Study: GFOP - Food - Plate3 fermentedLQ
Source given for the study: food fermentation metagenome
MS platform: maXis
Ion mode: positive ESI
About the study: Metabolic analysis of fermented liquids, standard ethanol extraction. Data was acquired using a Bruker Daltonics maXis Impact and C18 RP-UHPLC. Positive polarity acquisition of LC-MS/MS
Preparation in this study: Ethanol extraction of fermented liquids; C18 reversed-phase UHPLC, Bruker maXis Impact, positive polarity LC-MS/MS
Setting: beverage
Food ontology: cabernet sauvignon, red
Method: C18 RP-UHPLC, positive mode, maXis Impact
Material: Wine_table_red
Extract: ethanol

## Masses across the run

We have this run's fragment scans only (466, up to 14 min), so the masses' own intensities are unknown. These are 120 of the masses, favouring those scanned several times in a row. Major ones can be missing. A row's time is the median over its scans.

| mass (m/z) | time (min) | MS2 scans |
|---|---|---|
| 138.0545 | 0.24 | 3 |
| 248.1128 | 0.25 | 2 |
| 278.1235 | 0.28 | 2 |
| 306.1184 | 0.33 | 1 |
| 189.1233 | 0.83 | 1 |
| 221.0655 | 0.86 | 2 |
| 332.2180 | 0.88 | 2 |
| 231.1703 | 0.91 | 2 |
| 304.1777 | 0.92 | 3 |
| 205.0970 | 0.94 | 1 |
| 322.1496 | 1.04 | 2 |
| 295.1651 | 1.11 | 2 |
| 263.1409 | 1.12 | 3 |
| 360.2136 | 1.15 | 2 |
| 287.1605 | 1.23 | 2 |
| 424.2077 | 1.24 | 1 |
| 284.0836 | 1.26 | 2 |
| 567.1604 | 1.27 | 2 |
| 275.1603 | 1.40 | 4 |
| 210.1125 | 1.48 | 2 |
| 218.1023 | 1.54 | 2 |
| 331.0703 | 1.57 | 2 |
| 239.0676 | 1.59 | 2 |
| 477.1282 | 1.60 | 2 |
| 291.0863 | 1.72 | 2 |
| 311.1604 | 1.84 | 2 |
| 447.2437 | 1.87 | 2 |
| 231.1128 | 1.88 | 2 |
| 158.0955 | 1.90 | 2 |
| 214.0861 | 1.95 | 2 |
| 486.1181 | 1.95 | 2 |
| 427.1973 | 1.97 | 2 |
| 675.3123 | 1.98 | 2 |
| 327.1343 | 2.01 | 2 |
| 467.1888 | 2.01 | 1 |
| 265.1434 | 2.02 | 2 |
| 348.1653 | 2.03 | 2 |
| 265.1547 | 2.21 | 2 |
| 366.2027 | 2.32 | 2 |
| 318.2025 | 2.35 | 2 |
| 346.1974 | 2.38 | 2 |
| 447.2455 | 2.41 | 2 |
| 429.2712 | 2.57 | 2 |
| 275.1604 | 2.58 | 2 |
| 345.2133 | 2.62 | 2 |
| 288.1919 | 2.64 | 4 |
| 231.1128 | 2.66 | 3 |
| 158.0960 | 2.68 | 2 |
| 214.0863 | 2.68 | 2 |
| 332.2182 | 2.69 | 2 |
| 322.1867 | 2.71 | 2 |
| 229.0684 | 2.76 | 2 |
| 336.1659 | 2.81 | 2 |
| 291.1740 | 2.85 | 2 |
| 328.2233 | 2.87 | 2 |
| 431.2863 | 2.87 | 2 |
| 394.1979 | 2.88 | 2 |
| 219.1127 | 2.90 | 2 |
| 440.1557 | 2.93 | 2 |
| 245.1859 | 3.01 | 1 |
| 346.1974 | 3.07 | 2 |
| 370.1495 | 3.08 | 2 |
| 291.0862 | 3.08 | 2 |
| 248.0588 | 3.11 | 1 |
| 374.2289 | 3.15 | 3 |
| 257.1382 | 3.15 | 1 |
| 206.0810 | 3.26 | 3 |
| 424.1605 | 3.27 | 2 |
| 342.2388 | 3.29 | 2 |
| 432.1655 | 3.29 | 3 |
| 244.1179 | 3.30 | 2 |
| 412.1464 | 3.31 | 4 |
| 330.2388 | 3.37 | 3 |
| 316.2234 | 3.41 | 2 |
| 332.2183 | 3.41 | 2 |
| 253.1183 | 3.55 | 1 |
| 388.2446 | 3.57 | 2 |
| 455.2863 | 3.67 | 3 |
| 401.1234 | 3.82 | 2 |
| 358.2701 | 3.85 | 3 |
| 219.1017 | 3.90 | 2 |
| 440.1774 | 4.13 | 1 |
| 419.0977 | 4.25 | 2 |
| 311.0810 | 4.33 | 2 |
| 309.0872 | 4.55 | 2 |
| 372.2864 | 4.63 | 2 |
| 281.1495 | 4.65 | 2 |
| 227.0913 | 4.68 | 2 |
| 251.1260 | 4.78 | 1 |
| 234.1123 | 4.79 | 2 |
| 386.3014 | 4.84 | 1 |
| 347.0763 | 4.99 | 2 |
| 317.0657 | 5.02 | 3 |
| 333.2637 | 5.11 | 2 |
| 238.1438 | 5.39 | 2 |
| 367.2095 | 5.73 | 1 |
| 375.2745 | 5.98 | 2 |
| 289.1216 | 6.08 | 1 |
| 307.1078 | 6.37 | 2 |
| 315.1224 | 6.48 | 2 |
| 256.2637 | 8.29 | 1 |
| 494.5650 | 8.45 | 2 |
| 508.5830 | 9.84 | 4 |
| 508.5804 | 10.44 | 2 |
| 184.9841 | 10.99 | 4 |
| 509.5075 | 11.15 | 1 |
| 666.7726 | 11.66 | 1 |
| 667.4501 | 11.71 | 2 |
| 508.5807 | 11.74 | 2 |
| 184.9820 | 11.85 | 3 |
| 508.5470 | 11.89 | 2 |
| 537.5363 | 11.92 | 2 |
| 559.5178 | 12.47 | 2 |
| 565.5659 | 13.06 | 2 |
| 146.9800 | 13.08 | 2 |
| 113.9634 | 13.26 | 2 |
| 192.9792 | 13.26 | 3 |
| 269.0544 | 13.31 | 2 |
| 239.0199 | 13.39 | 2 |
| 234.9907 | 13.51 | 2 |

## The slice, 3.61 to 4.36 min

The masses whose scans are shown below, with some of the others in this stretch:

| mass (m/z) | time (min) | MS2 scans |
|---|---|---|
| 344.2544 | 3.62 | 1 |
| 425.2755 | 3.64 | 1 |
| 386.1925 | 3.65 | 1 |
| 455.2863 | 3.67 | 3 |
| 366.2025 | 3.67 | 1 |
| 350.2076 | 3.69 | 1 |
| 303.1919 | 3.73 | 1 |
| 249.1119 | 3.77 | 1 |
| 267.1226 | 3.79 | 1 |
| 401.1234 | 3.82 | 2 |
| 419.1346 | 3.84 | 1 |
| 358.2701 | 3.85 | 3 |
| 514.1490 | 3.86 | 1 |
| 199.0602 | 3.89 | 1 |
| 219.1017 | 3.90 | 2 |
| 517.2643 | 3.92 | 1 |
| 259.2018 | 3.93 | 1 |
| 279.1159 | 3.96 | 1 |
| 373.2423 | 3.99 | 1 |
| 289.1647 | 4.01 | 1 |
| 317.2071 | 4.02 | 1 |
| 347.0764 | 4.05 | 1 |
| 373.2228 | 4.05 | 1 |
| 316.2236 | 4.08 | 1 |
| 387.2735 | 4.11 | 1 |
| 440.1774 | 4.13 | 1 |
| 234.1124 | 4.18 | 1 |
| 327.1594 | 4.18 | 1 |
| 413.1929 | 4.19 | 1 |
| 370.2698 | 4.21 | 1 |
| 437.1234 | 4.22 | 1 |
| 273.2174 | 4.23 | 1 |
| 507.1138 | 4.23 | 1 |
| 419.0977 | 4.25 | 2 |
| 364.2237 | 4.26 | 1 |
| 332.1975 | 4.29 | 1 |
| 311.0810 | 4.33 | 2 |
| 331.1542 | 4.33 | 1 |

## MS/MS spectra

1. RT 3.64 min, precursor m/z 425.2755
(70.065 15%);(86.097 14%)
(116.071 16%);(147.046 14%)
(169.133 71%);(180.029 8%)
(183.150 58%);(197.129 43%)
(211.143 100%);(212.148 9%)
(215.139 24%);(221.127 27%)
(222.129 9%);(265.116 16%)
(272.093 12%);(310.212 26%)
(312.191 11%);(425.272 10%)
Likely formula C21H36N4O5 ([M+H]+, ion C21H37N4O5+).
Chance of each structure for C21H36N4O5 [M+H]+:
0.14 CC(C)CC(N)C(=O)N1CCCC1C(=O)NC(C(=O)N1CCCC1C(=O)O)C(C)C (in silico)
0.04 CCC(C)C(N)C(=O)N1CCCC1C(=O)NC(C(=O)N1CCCC1C(=O)O)C(C)C (in silico)
0.82 none of these
Peak formulas, by exact mass:
70.065 = C4H8N+
86.097 = C5H12N+
116.071 = C5H10NO2+
169.133 = C9H17N2O+
180.029 = C8H6NO4+
183.150 = C10H19N2O+
197.129 = C10H17N2O2+
211.143 = C11H19N2O2+
215.139 = C10H19N2O3+
310.212 = C16H28N3O3+
312.191 = C15H26N3O4+
425.272 = C21H37N4O5+ precursor

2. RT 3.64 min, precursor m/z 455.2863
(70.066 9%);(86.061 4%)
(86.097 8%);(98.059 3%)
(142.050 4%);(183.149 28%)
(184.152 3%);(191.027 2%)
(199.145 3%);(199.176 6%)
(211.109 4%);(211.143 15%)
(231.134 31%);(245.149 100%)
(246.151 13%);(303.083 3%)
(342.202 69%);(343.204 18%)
Likely formula C22H38N4O6 ([M+H]+, ion C22H39N4O6+).
Peak formulas, by exact mass:
70.066 = C4H8N+
86.097 = C5H12N+
142.050 = C6H8NO3+
183.149 = C10H19N2O+
211.143 = C11H19N2O2+
231.134 = C10H19N2O4+
245.149 = C11H21N2O4+
342.202 = C16H28N3O5+

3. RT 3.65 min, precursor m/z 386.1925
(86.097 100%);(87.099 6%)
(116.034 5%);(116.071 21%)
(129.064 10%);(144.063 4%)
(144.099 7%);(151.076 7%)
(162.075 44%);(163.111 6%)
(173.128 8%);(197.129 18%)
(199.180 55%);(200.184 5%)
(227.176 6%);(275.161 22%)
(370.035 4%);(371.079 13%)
By mass alone: 116.034 C4H6NO3+, 86.097 C5H12N+. Possible markers: 86.097 (leucine or isoleucine immonium).

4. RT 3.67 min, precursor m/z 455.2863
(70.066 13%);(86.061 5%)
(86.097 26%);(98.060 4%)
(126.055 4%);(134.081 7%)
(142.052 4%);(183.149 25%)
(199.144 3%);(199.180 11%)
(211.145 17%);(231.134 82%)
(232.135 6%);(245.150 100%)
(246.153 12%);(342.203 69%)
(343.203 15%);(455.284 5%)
Likely formula C22H38N4O6 ([M+H]+, ion C22H39N4O6+).
Peak formulas, by exact mass:
70.066 = C4H8N+
86.097 = C5H12N+
134.081 = C5H12NO3+
183.149 = C10H19N2O+
199.180 = C11H23N2O+
211.145 = C11H19N2O2+
231.134 = C10H19N2O4+
245.150 = C11H21N2O4+
342.203 = C16H28N3O5+
455.284 = C22H39N4O6+ precursor

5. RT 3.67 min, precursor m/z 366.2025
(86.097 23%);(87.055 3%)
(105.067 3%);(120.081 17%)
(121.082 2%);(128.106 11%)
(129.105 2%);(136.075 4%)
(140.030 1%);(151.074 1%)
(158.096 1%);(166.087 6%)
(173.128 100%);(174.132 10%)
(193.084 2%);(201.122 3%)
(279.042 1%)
[M+H]+ of C18H27N3O5; a weak lead is Ser-Leu-Phe, CC(C)CC(NC(=O)C(N)CO)C(=O)NC(Cc1ccccc1)C(=O)O or something close to it. Class: Polypeptides.
Chance of each structure for C18H27N3O5 [M+H]+:
0.26 Ser-Leu-Phe, CC(C)CC(NC(=O)C(N)CO)C(=O)NC(Cc1ccccc1)C(=O)O
0.07 Ser-Ile-Phe, CCC(C)C(NC(=O)C(N)CO)C(=O)NC(Cc1ccccc1)C(=O)O
0.67 none of these
Peak formulas, by exact mass:
86.097 = C5H12N+
120.081 = C8H10N+
128.106 = C7H14NO+
136.075 = C8H10NO+
166.087 = C9H12NO2+
173.128 = C8H17N2O2+

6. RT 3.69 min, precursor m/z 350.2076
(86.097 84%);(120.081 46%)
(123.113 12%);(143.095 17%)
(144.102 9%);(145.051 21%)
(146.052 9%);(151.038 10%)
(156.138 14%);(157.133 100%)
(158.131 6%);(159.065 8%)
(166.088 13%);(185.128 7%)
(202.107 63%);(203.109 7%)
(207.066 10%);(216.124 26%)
Likely formula C18H27N3O4 ([M+H]+, ion C18H28N3O4+). Class: Polypeptides.
Chance of each structure for C18H27N3O4 [M+H]+:
0.07 Leu-Ala-Phe, CC(C)CC(N)C(=O)NC(C)C(=O)NC(Cc1ccccc1)C(=O)O
0.06 Ile-Ala-Phe, CCC(C)C(N)C(=O)NC(C)C(=O)NC(Cc1ccccc1)C(=O)O
0.87 none of these
Peak formulas, by exact mass:
86.097 = C5H12N+
120.081 = C8H10N+
144.102 = C7H14NO2+
151.038 = C8H7O3+
156.138 = C9H18NO+
157.133 = C8H17N2O+
159.065 = C7H11O4+
185.128 = C9H17N2O2+
202.107 = C9H16NO4+
207.066 = C11H11O4+
216.124 = C10H18NO4+

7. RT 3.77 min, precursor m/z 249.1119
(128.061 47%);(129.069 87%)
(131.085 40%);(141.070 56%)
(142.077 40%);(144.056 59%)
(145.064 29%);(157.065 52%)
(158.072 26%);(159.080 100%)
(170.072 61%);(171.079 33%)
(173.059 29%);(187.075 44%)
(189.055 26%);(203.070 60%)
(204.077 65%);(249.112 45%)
Composition C14H17O4+; not identified further.
Peak formulas, by exact mass:
128.061 = C10H8+•
129.069 = C10H9+
131.085 = C10H11+
141.070 = C11H9+
142.077 = C11H10+•
144.056 = C10H8O+•
157.065 = C11H9O+
158.072 = C11H10O+•
159.080 = C11H11O+
170.072 = C12H10O+•
173.059 = C11H9O2+
187.075 = C12H11O2+
189.055 = C11H9O3+
203.070 = C12H11O3+
204.077 = C12H12O3+•
249.112 = C14H17O4+ precursor

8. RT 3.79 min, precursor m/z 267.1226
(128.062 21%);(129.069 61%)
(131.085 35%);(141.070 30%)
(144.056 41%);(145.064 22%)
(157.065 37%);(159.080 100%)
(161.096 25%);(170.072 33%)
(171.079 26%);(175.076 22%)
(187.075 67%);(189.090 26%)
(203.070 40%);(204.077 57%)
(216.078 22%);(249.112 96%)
Likely formula C14H18O5 ([M+H]+, ion C14H19O5+).
Peak formulas, by exact mass:
128.062 = C10H8+•
129.069 = C10H9+
131.085 = C10H11+
141.070 = C11H9+
144.056 = C10H8O+•
145.064 = C10H9O+
157.065 = C11H9O+
159.080 = C11H11O+
161.096 = C11H13O+
170.072 = C12H10O+•
171.079 = C12H11O+
175.076 = C11H11O2+
187.075 = C12H11O2+
189.090 = C12H13O2+
203.070 = C12H11O3+
204.077 = C12H12O3+•
216.078 = C13H12O3+•
249.112 = C14H17O4+

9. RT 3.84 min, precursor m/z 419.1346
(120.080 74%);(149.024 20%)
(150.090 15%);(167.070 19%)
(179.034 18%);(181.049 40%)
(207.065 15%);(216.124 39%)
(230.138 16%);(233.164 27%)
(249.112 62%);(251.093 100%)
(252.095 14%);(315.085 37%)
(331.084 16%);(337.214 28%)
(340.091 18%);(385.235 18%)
By mass alone: 120.080 C8H10N+. Possible markers: 120.080 (phenylalanine immonium).

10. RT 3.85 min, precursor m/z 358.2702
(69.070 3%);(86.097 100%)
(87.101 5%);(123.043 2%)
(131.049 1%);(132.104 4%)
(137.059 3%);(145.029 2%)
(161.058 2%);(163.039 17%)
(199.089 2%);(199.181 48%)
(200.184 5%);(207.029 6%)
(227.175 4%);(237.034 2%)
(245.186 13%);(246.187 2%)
Likely formula C18H35N3O4 ([M+H]+, ion C18H36N3O4+).
Chance of each structure for C18H35N3O4 [M+H]+:
0.15 Leu-leu-leu, CC(C)CC(N)C(=O)NC(CC(C)C)C(=O)NC(CC(C)C)C(=O)O
0.04 Ile-Ile-Ile, CCC(C)C(N)C(=O)NC(C(=O)NC(C(=O)O)C(C)CC)C(C)CC
0.81 none of these
Peak formulas, by exact mass:
86.097 = C5H12N+
163.039 = C9H7O3+
199.181 = C11H23N2O+
227.175 = C12H23N2O2+
245.186 = C12H25N2O3+

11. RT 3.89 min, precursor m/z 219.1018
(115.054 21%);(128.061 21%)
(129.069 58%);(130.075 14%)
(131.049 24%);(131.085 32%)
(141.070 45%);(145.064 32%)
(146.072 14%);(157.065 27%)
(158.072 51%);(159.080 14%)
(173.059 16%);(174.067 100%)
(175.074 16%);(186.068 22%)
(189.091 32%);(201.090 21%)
Composition C13H15O3+; not identified further.
Peak formulas, by exact mass:
115.054 = C9H7+
128.061 = C10H8+•
129.069 = C10H9+
131.049 = C9H7O+
131.085 = C10H11+
141.070 = C11H9+
145.064 = C10H9O+
146.072 = C10H10O+•
157.065 = C11H9O+
158.072 = C11H10O+•
159.080 = C11H11O+
173.059 = C11H9O2+
174.067 = C11H10O2+•
186.068 = C12H10O2+•
189.091 = C12H13O2+

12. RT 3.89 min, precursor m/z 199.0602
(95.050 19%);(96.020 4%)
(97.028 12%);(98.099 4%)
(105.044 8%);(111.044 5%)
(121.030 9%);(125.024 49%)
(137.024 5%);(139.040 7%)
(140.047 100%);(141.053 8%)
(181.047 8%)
[M+H]+ of C9H10O5; best candidate, uncertain: Syringic acid, COc1cc(C(=O)O)cc(OC)c1O. The call may need more than this one scan.
Chance of each structure for C9H10O5 [M+H]+:
0.51 Syringic acid, COc1cc(C(=O)O)cc(OC)c1O
0.49 none of these
Peak formulas, by exact mass:
95.050 = C6H7O+
97.028 = C5H5O2+
111.044 = C6H7O2+
125.024 = C6H5O3+
137.024 = C7H5O3+
139.040 = C7H7O3+
140.047 = C7H8O3+•

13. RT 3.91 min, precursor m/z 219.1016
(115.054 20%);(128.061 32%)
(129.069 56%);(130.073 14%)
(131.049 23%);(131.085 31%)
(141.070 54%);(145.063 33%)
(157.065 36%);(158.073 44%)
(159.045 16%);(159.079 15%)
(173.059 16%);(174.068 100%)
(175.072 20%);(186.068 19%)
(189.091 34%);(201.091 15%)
Composition C13H15O3+; not identified further.
Peak formulas, by exact mass:
115.054 = C9H7+
128.061 = C10H8+•
129.069 = C10H9+
131.049 = C9H7O+
131.085 = C10H11+
141.070 = C11H9+
157.065 = C11H9O+
158.073 = C11H10O+•
173.059 = C11H9O2+
174.068 = C11H10O2+•
186.068 = C12H10O2+•
189.091 = C12H13O2+
201.091 = C13H13O2+

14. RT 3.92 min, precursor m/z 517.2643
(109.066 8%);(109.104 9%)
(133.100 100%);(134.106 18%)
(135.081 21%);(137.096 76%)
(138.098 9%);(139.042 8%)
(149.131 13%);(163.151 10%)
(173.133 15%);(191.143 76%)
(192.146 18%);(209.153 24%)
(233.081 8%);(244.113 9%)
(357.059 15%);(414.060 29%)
By mass alone: 137.096 C9H13O+.

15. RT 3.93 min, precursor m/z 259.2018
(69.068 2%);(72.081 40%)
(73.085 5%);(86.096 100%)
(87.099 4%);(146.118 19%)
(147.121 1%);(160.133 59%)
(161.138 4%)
Likely formula C13H26N2O3 ([M+H]+, ion C13H27N2O3+). Class: Carboxylic acids and derivatives.
Chance of each structure for C13H26N2O3 [M+H]+:
0.13 CCOC(=O)C(NC(=O)C(N)C(C)C)C(C)CC (in silico)
0.87 none of these
Peak formulas, by exact mass:
72.081 = C4H10N+
86.096 = C5H12N+
146.118 = C7H16NO2+
160.133 = C8H18NO2+

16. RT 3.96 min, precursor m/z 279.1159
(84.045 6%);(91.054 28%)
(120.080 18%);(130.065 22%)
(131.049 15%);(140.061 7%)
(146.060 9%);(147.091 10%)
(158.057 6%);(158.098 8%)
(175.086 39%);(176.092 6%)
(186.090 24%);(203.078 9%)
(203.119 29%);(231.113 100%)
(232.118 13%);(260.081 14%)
Precursor loses CH4S to 231.113. By mass alone: 147.091 C9H11N2+, 131.049 C9H7O+, 130.065 C9H8N+, 91.054 C7H7+, 84.045 C4H6NO+. Possible markers: 130.065 (indole methylene), 91.054 (benzyl or tropylium).

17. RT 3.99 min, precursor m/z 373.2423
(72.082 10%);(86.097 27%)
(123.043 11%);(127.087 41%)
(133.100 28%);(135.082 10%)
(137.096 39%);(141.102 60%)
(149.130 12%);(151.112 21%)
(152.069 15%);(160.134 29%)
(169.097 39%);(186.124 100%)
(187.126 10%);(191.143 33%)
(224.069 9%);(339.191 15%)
By mass alone: 169.097 C8H13N2O2+, 151.112 C10H15O+, 141.102 C7H13N2O+, 137.096 C9H13O+, 133.100 C10H13+, 127.087 C6H11N2O+, 86.097 C5H12N+. Possible markers: 86.097 (leucine or isoleucine immonium).

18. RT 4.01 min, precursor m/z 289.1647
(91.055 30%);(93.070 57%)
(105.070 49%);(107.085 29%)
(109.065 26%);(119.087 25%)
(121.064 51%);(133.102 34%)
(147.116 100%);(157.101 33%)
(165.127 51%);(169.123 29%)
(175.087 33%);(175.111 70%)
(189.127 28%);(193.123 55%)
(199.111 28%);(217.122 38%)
Likely formula C14H24O6 ([M+H]+, ion C14H25O6+).
Chance of each structure for C14H24O6 [M+H]+:
0.48 3,10-dihydroxy-4,9-dimethyldodec-6-enedioic acid, CC(CC=CCC(C)C(O)CC(=O)O)C(O)CC(=O)O
0.52 none of these
Peak formulas, by exact mass:
91.055 = C7H7+
93.070 = C7H9+
105.070 = C8H9+
107.085 = C8H11+
109.065 = C7H9O+
121.064 = C8H9O+
133.102 = C10H13+
147.116 = C11H15+
157.101 = C12H13+
165.127 = C11H17O+
169.123 = C10H17O2+
175.111 = C12H15O+
189.127 = C13H17O+
193.123 = C12H17O2+
199.111 = C14H15O+
217.122 = C14H17O2+

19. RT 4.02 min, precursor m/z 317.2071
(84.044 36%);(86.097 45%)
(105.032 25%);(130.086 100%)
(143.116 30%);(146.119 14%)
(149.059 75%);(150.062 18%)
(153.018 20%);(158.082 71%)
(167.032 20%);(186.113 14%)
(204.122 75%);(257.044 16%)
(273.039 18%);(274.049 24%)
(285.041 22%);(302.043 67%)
Best ion formula, uncertain: C15H29N2O5+. The call may need more than this one scan.

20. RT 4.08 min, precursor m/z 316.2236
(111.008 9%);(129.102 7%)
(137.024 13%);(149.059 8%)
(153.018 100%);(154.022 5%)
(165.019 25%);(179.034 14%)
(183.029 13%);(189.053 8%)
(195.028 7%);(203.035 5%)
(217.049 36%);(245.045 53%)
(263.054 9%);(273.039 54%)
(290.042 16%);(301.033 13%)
By mass alone: 129.102 C6H13N2O+, 111.008 C5H3O3+.

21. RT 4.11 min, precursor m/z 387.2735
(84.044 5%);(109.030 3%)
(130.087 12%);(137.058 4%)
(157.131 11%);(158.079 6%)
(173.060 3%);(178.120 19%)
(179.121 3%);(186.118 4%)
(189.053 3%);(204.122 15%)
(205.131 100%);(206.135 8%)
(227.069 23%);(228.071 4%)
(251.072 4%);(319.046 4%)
Best ion formula, uncertain: C20H36N4NaO2+.
Peak formulas, by exact mass:
84.044 = C4H6NO+
130.087 = C6H12NO2+
178.120 = C9H17NNaO+
205.131 = C10H18N2NaO+

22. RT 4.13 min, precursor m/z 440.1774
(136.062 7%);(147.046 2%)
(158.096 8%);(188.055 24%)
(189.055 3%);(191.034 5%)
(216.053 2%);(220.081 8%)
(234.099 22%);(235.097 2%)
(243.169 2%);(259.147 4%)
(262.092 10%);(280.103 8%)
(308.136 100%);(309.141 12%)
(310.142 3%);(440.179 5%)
By mass alone: 158.096 C11H12N+, 136.062 C5H6N5+. Candidate ion formulas, none certain: C18H26N5O8+ 0.17.

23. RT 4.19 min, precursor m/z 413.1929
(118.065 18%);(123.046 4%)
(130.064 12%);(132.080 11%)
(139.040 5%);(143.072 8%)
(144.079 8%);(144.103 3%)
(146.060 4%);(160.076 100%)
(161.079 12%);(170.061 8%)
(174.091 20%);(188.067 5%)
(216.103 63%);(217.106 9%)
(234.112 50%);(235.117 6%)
[M+NH4]+ of C19H25NO8; probably Ethyl 2-hydroxy-3-(3-indolyl)propanoate glucoside, CCOC(=O)C(Cc1c[nH]c2ccccc12)OC1OC(CO)C(O)C(O)C1O or a near isomer.
Peak formulas, by exact mass:
118.065 = C8H8N+
130.064 = C9H8N+
132.080 = C9H10N+
160.076 = C10H10NO+
174.091 = C11H12NO+
216.103 = C13H14NO2+
234.112 = C13H16NO3+

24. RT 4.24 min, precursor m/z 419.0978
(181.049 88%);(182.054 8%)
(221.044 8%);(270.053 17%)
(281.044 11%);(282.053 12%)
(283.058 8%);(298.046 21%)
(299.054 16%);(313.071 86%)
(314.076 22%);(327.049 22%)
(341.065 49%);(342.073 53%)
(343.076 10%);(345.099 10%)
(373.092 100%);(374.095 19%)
Composition C20H19O10+; not identified further.
Peak formulas, by exact mass:
181.049 = C9H9O4+
221.044 = C11H9O5+
281.044 = C16H9O5+
282.053 = C16H10O5+•
298.046 = C16H10O6+•
299.054 = C16H11O6+
313.071 = C17H13O6+
327.049 = C17H11O7+
341.065 = C18H13O7+
342.073 = C18H14O7+•
373.092 = C19H17O8+

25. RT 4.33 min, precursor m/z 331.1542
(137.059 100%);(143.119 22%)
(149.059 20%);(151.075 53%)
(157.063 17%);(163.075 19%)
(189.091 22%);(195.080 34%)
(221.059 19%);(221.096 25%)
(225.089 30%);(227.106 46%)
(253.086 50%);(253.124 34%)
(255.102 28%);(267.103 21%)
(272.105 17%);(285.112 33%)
Precursor loses C2H6O to 285.112.

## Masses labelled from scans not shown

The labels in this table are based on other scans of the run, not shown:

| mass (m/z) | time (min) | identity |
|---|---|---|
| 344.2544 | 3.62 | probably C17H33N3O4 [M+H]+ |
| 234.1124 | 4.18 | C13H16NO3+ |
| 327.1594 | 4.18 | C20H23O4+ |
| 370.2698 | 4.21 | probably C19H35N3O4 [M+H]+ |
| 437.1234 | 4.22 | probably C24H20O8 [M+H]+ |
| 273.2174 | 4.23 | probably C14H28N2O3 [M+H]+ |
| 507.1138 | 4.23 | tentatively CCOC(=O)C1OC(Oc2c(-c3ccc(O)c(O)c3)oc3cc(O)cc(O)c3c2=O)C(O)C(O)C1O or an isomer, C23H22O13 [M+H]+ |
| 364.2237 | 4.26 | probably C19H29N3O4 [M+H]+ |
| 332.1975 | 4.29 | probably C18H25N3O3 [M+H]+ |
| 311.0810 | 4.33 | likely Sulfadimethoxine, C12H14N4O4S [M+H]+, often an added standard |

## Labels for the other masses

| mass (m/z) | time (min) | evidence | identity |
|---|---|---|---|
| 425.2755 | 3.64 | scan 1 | probably C21H36N4O5 [M+H]+ |
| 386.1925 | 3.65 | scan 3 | unknown |
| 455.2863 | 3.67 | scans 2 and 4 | probably C22H38N4O6 [M+H]+ |
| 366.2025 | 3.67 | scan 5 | tentatively Ser-Leu-Phe or an isomer, C18H27N3O5 [M+H]+ |
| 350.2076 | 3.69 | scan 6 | probably C18H27N3O4 [M+H]+ |
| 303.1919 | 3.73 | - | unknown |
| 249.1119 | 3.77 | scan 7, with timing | probably [M+H-H2O]+ of the molecule that gives 267.1226 (C14H18O5) |
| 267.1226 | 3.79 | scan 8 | probably C14H18O5 [M+H]+ |
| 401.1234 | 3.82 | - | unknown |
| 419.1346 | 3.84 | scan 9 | unknown |
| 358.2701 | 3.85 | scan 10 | probably C18H35N3O4 [M+H]+ |
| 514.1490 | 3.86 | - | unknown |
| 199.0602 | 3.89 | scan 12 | tentatively Syringic acid, C9H10O5 [M+H]+ |
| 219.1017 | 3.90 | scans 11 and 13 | C13H15O3+ |
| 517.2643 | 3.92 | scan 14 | unknown |
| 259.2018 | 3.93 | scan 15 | probably C13H26N2O3 [M+H]+ |
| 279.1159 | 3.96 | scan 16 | unknown |
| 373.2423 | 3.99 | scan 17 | unknown |
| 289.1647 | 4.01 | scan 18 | probably C14H24O6 [M+H]+ |
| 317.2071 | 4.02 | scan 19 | tentatively C15H29N2O5+ |
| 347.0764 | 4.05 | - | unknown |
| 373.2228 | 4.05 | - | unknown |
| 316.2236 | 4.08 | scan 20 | unknown |
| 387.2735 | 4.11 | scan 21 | tentatively C20H36N4NaO2+ |
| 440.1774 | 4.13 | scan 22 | unknown |
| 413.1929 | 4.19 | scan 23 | likely Ethyl 2-hydroxy-3-(3-indolyl)propanoate glucoside or an isomer, C19H25NO8 [M+NH4]+ |
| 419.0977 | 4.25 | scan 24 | C20H19O10+ |
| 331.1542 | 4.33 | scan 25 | unknown |

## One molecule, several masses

- At 3.79 min, 2 masses probably come from one molecule, C14H18O5: 267.1226 [M+H]+ and 249.1119 [M+H-H2O]+.